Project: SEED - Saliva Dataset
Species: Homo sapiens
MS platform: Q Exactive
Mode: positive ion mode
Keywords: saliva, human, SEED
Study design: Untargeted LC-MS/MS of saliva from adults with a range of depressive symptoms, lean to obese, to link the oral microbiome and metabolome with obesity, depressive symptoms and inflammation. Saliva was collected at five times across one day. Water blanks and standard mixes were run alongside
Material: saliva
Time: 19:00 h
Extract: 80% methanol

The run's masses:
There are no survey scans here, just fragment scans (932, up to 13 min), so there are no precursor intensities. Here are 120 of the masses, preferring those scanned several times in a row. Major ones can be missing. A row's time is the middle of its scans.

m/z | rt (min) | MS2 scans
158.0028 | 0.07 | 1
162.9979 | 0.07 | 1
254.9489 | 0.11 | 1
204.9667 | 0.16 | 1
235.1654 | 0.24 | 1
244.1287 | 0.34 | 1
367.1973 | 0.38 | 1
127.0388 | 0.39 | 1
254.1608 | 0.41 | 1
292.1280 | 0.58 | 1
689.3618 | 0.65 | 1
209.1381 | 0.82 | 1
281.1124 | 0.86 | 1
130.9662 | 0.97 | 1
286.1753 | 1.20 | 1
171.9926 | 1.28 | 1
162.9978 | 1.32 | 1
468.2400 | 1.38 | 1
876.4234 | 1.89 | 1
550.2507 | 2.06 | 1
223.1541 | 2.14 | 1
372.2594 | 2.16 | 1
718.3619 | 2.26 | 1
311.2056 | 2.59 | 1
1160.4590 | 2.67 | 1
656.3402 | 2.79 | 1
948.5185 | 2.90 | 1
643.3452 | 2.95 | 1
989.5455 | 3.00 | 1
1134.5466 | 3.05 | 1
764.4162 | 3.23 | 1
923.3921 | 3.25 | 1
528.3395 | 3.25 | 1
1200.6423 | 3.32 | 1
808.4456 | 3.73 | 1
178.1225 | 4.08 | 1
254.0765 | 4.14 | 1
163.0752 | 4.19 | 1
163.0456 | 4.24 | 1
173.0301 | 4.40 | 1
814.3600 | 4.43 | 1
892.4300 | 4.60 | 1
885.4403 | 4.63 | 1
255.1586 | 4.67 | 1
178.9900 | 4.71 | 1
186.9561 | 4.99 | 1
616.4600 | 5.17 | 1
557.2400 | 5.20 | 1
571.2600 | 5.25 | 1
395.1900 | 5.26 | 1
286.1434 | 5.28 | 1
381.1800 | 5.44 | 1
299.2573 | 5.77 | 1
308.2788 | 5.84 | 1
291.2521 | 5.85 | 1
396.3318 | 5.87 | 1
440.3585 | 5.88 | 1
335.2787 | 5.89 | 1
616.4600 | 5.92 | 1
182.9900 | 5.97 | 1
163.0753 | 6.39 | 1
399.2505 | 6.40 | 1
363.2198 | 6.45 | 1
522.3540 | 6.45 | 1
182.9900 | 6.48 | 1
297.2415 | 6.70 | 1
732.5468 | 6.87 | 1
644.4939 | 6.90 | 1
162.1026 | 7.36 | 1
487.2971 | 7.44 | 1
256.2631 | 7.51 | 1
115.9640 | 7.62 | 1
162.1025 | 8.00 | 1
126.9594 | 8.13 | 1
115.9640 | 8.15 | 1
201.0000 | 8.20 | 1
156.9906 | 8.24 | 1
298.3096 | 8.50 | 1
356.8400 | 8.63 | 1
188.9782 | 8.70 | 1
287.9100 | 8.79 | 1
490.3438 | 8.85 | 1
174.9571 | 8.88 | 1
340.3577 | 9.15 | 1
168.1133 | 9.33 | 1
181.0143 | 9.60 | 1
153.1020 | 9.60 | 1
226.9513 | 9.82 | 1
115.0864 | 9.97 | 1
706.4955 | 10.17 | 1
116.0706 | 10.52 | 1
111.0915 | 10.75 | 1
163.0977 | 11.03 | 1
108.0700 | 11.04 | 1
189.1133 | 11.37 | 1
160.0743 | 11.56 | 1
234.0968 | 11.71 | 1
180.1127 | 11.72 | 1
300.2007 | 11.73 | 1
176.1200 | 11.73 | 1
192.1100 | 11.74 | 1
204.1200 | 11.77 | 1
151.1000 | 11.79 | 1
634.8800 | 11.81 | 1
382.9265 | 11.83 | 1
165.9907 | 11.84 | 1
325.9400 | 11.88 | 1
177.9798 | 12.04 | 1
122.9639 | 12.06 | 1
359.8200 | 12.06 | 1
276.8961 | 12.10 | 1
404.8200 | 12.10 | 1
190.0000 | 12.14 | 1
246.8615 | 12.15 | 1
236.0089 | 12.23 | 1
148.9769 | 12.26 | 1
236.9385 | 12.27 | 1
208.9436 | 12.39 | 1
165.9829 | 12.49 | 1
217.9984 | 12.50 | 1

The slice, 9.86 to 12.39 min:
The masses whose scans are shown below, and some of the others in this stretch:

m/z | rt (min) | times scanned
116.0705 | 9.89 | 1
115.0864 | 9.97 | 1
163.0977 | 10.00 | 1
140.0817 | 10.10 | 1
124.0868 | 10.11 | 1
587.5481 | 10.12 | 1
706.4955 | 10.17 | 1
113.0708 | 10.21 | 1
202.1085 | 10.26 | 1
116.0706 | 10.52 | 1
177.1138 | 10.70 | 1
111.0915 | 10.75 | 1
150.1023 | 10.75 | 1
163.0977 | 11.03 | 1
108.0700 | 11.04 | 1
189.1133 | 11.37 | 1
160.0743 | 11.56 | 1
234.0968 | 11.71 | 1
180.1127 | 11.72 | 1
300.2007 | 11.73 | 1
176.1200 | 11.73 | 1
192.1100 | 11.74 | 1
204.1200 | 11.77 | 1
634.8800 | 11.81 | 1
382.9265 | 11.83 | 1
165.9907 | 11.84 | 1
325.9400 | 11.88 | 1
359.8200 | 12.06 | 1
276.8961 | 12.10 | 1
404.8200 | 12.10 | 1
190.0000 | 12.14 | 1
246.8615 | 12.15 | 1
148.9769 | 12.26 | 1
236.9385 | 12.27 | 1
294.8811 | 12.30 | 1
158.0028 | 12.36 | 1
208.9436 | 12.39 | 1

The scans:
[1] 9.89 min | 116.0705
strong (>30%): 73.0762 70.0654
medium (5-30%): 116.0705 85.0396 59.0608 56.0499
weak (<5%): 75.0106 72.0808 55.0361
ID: C5H9NO2, seen as [M+H]+; assigned to Proline, O=C(O)C1CCCN1. Estimated probability 0.92.
Candidates for C5H9NO2 [M+H]+, with the chance of each: Proline, O=C(O)C1CCCN1, p=0.92 | something else, p=0.08

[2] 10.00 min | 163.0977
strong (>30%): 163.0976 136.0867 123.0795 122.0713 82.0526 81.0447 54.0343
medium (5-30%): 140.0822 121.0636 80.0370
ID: Assigned product ions: 136.0867 C7H10N3+, 122.0713 C6H8N3+, 81.0447 C4H5N2+, 54.0343 C3H4N+. Composition C8H11N4+; not identified further. Estimated probability 1.00.

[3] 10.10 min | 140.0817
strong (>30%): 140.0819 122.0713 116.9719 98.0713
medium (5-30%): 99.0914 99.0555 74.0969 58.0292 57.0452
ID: Likely formula C6H9N3O ([M+H]+, ion C6H10N3O+). Estimated probability 0.97. Likely class: Organonitrogen compounds.
Candidates, with the chance of each: N-(1-methylpyrazol-4-yl)acetamide, CC(=O)Nc1cnn(C)c1 as [M+H]+, p=0.07 | N-(3-methyl-1H-imidazol-3-ium-5-yl)acetamide, CC(=O)Nc1c[n+](C)c[nH]1 as [M+H]+, p=0.04 | something else, p=0.89

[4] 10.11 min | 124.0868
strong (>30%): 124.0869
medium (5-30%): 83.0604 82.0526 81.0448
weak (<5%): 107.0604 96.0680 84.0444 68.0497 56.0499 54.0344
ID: Composition C6H10N3+; not identified further. Estimated probability 1.00.

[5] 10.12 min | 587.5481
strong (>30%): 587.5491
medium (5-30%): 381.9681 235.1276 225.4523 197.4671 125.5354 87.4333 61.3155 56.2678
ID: Composition C36H72N2NaO2+; not identified further. This ion alone may not settle the call.

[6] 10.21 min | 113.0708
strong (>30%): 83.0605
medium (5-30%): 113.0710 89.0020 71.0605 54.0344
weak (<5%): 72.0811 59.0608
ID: Composition C5H9N2O+; not identified further. Estimated probability 1.00.
Candidates for C5H8N2O [M+H]+, with the chance of each: 2H-pyrimidin-1-ylmethanol, OCN1C=CC=NC1, p=0.24 | N#CCCN1COC1 (in silico), p=0.03 | something else, p=0.73

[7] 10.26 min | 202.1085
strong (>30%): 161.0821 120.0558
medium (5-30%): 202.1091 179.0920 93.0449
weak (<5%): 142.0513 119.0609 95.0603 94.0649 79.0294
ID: Composition C10H12N5+; not identified further. Estimated probability 0.99.

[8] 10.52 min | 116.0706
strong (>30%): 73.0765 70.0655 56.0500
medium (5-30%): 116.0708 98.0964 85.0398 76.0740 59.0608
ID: Peaks explained: 70.0655 C4H8N+, 56.0500 C3H6N+. C5H9NO2, seen as [M+H]+; assigned to Proline, O=C(O)C1CCCN1. Estimated probability 0.92. Likely class: Carboxylic acids and derivatives.
Candidates for C5H9NO2 [M+H]+, with the chance of each: Proline, O=C(O)C1CCCN1, p=0.92 | something else, p=0.08

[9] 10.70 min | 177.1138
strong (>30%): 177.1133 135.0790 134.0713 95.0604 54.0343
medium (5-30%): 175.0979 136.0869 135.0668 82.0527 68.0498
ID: Fragment formulas: 136.0869 C7H10N3+, 135.0668 C6H7N4+, 134.0713 C7H8N3+, 95.0604 C5H7N2+, 68.0498 C4H6N+, 54.0343 C3H4N+. Likely formula C9H12N4 ([M+H]+, ion C9H13N4+). Estimated probability 0.91.

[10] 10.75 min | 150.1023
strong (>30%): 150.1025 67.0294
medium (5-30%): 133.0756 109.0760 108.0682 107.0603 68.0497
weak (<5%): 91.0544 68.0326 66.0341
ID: Composition C8H12N3+; not identified further. Estimated probability 1.00.

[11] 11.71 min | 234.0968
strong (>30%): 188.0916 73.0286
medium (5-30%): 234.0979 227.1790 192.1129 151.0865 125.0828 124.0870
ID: Composition C9H16NO6+; not identified further. Estimated probability 0.99. Likely class: Carboxylic acids and derivatives.
Candidates for C9H15NO6 [M+H]+, with the chance of each: 2-[bis(2-formyloxyethyl)amino]ethyl formate, O=COCCN(CCOC=O)CCOC=O, p=0.42 | 3-[bis(2-formyloxyethyl)amino]propanoic acid, O=COCCN(CCOC=O)CCC(=O)O, p=0.05 | 3-[bis(2-carboxyethyl)amino]propanoic acid, O=C(O)CCN(CCC(=O)O)CCC(=O)O, p=0.04 | something else, p=0.49

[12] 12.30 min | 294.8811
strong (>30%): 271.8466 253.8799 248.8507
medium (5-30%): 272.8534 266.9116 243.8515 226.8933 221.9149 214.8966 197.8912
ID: Reads as inorganic or metal-containing ion. Estimated probability 0.80.

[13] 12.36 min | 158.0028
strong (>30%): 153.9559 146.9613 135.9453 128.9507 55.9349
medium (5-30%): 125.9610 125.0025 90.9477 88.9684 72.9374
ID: Reads as inorganic or metal-containing ion. Estimated probability 0.80.

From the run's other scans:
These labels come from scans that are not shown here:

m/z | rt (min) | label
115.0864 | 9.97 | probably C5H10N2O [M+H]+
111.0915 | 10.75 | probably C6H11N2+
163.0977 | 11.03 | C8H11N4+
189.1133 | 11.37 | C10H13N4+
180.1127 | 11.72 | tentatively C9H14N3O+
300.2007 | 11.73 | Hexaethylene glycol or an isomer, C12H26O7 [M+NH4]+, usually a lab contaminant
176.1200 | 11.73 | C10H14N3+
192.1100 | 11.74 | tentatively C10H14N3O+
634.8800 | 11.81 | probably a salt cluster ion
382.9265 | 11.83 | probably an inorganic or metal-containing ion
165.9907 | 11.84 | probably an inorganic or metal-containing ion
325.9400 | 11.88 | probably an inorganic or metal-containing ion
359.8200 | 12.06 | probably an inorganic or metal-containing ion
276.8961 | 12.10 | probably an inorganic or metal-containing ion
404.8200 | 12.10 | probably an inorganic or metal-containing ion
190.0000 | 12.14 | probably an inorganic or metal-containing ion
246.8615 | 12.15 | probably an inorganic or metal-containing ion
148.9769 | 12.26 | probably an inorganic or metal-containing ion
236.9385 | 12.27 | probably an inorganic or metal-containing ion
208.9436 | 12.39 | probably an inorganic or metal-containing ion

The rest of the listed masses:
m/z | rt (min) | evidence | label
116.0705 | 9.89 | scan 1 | Proline, C5H9NO2 [M+H]+
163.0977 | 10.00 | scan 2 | C8H11N4+
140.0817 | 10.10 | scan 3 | probably C6H9N3O [M+H]+
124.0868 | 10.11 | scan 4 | C6H10N3+
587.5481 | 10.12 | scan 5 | probably C36H72N2NaO2+
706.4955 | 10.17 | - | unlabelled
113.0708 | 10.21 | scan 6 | C5H9N2O+
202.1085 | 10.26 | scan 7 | C10H12N5+
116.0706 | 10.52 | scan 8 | Proline, C5H9NO2 [M+H]+
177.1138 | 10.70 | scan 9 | probably C9H12N4 [M+H]+
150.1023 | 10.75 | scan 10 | C8H12N3+
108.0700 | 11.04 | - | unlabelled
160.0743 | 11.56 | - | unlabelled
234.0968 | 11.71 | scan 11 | C9H16NO6+
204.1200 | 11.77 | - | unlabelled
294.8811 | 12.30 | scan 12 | probably an inorganic or metal-containing ion
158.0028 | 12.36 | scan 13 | probably an inorganic or metal-containing ion